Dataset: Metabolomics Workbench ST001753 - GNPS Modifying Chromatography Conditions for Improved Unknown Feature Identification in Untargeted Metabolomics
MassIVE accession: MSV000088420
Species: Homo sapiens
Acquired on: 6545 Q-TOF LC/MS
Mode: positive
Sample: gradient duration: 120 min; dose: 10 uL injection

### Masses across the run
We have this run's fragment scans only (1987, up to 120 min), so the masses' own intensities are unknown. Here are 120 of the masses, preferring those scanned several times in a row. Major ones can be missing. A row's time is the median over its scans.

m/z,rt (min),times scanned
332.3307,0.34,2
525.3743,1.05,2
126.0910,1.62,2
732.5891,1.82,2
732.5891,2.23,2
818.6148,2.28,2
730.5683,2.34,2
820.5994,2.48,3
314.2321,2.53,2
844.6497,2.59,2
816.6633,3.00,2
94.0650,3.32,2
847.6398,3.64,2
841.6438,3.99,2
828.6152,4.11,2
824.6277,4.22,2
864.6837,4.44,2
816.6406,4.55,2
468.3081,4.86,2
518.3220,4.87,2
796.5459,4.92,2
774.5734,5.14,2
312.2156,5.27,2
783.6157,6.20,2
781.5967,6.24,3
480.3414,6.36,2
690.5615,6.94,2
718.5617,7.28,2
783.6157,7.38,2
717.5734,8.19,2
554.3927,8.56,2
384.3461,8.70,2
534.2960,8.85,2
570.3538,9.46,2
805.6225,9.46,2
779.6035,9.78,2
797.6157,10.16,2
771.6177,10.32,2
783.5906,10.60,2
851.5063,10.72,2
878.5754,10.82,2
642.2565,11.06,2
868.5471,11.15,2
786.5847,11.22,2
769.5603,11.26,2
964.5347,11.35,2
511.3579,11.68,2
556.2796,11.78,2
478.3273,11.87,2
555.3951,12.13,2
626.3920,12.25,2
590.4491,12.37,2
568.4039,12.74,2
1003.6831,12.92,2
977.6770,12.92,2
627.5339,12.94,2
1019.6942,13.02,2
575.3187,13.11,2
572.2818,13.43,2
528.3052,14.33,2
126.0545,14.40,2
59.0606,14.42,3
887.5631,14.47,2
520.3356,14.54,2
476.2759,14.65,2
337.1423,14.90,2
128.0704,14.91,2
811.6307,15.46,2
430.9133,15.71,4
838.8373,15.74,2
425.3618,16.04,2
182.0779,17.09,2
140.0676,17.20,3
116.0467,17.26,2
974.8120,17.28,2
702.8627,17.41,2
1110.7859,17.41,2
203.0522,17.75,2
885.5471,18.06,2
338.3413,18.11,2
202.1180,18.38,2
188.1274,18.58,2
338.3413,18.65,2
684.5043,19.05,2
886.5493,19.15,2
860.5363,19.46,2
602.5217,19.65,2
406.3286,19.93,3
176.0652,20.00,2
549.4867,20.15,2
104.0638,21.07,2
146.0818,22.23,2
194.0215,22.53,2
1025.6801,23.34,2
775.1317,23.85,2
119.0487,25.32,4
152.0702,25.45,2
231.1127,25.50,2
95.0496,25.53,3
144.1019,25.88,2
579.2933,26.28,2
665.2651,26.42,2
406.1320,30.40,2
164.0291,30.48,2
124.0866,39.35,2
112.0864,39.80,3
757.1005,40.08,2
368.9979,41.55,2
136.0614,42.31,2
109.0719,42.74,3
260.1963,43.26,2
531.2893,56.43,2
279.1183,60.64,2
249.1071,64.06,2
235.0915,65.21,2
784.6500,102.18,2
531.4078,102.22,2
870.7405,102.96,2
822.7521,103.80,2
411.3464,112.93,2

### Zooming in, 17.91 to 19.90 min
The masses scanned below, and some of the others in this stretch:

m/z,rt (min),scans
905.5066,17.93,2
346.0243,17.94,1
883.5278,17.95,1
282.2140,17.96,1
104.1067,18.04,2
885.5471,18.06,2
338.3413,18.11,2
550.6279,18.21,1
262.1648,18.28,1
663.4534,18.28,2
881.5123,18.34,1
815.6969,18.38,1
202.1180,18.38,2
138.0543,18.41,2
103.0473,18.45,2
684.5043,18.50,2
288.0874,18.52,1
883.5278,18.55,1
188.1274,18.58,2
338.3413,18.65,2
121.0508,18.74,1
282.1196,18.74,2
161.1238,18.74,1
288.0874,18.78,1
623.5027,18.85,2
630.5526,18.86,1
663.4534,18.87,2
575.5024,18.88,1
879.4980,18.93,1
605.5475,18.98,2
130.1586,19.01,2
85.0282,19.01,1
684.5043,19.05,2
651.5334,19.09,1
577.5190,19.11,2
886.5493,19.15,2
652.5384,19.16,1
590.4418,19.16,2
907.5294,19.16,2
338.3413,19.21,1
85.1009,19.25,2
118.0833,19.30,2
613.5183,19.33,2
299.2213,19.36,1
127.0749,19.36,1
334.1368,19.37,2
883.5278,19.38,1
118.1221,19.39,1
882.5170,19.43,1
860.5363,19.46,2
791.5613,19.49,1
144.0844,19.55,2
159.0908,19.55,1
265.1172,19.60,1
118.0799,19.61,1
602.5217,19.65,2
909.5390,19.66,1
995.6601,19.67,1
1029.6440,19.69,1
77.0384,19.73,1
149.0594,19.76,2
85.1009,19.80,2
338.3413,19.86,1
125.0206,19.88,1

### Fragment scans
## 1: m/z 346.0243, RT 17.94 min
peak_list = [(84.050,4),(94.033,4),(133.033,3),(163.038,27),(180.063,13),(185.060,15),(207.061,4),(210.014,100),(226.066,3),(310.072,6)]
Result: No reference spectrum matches. Candidate ion formulas, none certain: C11H13N3O6PS+ 0.08.

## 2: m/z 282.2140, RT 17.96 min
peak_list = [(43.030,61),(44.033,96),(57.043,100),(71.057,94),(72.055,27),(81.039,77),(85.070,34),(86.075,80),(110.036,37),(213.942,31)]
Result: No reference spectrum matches. No formula scored well. Small ions: 72.055 C2H6N3+.

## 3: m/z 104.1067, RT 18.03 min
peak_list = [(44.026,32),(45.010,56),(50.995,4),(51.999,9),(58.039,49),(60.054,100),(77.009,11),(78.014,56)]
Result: The ion is C5H14NO+. This scan alone may not settle the call. Much of the strong signal is not assigned to this ion.

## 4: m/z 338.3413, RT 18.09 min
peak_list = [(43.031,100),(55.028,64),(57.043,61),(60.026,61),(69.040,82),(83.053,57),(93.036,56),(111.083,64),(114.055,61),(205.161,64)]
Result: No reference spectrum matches. No formula scored well. Small ions: 114.055 C5H8NO2+, 55.028 C2H3N2+.

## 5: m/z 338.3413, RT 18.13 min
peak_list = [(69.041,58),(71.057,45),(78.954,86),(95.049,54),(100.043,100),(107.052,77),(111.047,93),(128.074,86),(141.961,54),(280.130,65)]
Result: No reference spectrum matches. No formula scored well.

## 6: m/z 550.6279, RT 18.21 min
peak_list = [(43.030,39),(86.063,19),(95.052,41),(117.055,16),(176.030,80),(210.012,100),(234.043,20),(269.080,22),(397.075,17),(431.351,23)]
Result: Tentative composition C38H80N+.

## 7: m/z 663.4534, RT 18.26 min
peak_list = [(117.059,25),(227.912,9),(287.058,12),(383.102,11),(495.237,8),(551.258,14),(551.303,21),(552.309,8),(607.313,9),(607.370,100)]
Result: Tentative composition C42H64O4P+. This scan alone may not settle the call.

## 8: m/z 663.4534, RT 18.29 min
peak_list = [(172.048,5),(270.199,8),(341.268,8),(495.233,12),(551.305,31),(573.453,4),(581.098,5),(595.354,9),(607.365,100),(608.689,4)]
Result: Tentative composition C42H64O4P+. This scan alone may not settle the call. Much of the strong signal is not assigned to this ion.

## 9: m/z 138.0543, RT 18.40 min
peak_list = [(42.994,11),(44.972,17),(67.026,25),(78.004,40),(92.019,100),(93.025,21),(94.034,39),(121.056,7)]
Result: Tentative composition C7H8NO2+. Much of the strong signal is not assigned to this ion.

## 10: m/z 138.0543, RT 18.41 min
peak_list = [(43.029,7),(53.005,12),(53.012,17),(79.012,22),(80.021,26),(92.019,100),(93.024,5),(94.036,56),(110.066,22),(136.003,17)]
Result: Tentative composition C7H8NO2+. Much of the strong signal is not assigned to this ion.

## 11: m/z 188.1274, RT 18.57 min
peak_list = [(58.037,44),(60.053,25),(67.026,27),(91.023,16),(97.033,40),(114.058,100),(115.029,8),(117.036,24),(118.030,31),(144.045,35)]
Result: Tentative composition C9H18NO3+. Much of the strong signal is not assigned to this ion.

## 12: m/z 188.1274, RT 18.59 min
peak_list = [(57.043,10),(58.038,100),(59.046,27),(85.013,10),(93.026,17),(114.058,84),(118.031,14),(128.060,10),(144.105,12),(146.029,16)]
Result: Tentative composition C9H18NO3+. Much of the strong signal is not assigned to this ion.

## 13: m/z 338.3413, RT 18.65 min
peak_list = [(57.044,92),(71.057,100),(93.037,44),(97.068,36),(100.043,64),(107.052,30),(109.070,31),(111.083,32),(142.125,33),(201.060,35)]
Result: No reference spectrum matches. No formula scored well. Small ions: 57.044 C2H5N2+.

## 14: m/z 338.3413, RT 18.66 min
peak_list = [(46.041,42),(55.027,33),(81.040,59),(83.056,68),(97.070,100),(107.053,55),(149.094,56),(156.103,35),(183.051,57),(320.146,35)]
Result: Tentative composition C22H44NO+. Much of the strong signal is not assigned to this ion.

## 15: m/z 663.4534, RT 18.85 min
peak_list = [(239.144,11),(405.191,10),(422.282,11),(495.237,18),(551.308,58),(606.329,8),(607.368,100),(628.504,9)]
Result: Tentative composition C42H64O4P+. This scan alone may not settle the call. Much of the strong signal is not assigned to this ion.

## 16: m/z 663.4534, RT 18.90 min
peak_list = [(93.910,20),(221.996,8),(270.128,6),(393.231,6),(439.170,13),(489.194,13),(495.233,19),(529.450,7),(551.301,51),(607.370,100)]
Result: Tentative composition C42H64O4P+. This scan alone may not settle the call. Much of the strong signal is not assigned to this ion.

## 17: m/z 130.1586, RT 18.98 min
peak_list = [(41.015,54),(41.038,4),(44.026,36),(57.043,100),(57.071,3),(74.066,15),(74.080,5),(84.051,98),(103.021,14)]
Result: The ion is C8H20N+. Much of the strong signal is not assigned to this ion.

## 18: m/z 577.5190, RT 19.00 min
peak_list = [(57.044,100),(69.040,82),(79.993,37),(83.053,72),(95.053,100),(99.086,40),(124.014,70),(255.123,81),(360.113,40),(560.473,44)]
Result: Tentative composition C37H69O4+. This scan alone may not settle the call. Much of the strong signal is not assigned to this ion.

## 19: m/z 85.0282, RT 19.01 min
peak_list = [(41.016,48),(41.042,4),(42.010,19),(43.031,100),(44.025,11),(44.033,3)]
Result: Tentative composition C4H5O2+. Much of the strong signal is not assigned to this ion.

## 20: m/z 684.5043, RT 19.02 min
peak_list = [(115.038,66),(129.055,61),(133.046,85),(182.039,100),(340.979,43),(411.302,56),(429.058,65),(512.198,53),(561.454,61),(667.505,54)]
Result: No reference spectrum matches. No formula scored well. Small ions: 129.055 C6H9O3+, 115.038 C5H7O3+.

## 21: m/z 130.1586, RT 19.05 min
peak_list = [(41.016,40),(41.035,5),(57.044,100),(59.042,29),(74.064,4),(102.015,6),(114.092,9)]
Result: The ion is C8H20N+. Much of the strong signal is not assigned to this ion.

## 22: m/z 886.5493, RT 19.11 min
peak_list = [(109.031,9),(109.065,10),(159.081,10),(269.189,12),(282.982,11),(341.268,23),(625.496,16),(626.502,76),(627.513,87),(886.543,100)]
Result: A weak lead: PI 36:2, C45H83O13P, [M+Na]+. What was isolated is the M+1 isotope of that ion.

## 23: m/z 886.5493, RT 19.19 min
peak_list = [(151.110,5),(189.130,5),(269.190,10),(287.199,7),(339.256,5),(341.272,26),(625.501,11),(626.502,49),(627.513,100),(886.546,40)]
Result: A weak lead: PI 36:2, C45H83O13P, [M+Na]+. What was isolated is the M+1 isotope of that ion.

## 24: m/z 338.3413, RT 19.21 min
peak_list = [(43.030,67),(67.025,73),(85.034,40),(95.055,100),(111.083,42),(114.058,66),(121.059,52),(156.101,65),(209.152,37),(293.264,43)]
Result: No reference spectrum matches. No formula scored well.

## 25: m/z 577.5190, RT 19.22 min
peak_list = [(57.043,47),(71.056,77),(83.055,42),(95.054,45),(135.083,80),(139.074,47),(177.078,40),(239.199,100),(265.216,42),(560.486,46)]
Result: Tentative composition C37H69O4+. This scan alone may not settle the call.

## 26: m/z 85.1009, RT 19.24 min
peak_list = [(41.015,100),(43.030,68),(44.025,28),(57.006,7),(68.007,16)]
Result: Tentative composition C6H13+. Much of the strong signal is not assigned to this ion.

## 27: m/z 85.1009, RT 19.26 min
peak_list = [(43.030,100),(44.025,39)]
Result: The ion is C6H13+. Much of the strong signal is not assigned to this ion.

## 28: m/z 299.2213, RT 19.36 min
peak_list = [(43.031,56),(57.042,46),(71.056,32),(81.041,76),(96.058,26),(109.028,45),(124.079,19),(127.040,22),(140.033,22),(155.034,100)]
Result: The ion is C17H31O4+. This scan alone may not settle the call. Much of the strong signal is not assigned to this ion.

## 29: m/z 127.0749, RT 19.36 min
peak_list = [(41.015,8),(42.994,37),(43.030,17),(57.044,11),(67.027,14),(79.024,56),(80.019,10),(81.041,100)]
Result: Tentative composition C7H11O2+. This scan alone may not settle the call. Much of the strong signal is not assigned to this ion.

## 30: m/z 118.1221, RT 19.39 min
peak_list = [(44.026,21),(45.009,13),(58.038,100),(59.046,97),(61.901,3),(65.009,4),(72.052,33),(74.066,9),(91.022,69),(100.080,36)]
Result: The ion is C6H16NO+. Much of the strong signal is not assigned to this ion.

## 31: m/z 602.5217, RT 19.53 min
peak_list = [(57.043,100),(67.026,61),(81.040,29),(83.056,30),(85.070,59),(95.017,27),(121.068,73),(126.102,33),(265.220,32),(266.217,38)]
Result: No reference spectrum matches. No formula scored well. Small ions: 126.102 C6H12N3+.

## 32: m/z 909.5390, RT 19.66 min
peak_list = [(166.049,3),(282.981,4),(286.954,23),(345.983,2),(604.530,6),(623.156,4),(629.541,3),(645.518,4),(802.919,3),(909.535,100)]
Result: Tentative composition C40H74N10NaO12+. Another ion of the same compound would help confirm this.

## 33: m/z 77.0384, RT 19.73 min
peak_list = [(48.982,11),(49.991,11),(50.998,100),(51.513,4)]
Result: Tentative composition C6H5+. Much of the strong signal is not assigned to this ion.

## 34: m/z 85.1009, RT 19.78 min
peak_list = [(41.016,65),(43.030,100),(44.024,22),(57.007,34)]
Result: Tentative composition C6H13+. Much of the strong signal is not assigned to this ion.

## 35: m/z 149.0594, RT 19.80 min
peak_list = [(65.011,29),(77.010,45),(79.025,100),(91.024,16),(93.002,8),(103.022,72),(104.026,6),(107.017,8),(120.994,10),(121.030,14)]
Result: Tentative composition C9H9O2+. Another ion of the same compound would help confirm this. Much of the strong signal is not assigned to this ion.

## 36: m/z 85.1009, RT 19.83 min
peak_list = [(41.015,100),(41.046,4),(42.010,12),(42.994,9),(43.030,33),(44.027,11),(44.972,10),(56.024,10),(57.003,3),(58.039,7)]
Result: Tentative composition C6H13+. Much of the strong signal is not assigned to this ion.

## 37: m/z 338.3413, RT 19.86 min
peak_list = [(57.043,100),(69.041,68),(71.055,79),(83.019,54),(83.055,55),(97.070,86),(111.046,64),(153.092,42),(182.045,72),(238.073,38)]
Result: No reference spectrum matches. No formula scored well.

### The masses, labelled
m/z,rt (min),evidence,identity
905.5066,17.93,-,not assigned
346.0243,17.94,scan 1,not assigned
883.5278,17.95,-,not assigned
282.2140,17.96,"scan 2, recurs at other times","not assigned (perhaps background, or a peak's tail)"
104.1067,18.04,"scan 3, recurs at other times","probably C5H14NO+ (the spectrum may be mixed) (perhaps background, or a peak's tail)"
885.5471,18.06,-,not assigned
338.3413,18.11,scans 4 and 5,not assigned
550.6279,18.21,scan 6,tentatively C38H80N+
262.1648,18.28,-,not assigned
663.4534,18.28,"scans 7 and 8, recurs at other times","tentatively C42H64O4P+ (perhaps background, or a peak's tail)"
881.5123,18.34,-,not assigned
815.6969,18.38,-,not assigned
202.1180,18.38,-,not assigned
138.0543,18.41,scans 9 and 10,tentatively C7H8NO2+ (the spectrum may be mixed)
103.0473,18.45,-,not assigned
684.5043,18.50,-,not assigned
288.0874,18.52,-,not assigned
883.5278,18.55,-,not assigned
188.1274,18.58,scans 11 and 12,tentatively C9H18NO3+ (the spectrum may be mixed)
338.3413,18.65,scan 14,tentatively C22H44NO+ (the spectrum may be mixed)
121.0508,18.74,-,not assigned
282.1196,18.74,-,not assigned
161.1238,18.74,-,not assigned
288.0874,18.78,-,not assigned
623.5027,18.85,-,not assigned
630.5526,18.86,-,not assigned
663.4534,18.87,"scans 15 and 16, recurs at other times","tentatively C42H64O4P+ (the spectrum may be mixed) (perhaps background, or a peak's tail)"
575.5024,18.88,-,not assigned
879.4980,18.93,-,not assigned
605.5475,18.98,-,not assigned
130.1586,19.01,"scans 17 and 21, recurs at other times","probably C8H20N+ (the spectrum may be mixed) (perhaps background, or a peak's tail)"
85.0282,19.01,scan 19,tentatively C4H5O2+ (the spectrum may be mixed)
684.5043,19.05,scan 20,not assigned
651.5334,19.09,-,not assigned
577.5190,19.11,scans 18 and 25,tentatively C37H69O4+ (the spectrum may be mixed)
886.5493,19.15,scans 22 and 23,perhaps an isotope peak of C45H83NaO13P+
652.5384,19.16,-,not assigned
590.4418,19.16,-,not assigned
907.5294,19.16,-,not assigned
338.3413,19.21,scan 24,not assigned
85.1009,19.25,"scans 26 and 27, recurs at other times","tentatively C6H13+ (the spectrum may be mixed) (perhaps background, or a peak's tail)"
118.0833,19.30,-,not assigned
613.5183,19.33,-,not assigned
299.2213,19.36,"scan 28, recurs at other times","probably C17H31O4+ (the spectrum may be mixed) (perhaps background, or a peak's tail)"
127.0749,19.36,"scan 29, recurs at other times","tentatively C7H11O2+ (the spectrum may be mixed) (perhaps background, or a peak's tail)"
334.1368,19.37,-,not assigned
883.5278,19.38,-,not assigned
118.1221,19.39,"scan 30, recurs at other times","probably C6H16NO+ (the spectrum may be mixed) (perhaps background, or a peak's tail)"
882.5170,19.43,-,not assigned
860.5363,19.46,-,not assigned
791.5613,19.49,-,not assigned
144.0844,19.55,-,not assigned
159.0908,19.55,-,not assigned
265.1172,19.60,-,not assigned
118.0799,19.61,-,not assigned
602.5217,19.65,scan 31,not assigned
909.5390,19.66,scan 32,tentatively C40H74N10NaO12+
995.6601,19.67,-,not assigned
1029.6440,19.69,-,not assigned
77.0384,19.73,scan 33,tentatively C6H5+ (the spectrum may be mixed)
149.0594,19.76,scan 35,tentatively C9H9O2+ (the spectrum may be mixed)
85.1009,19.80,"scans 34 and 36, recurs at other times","tentatively C6H13+ (the spectrum may be mixed) (perhaps background, or a peak's tail)"
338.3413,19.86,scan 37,not assigned
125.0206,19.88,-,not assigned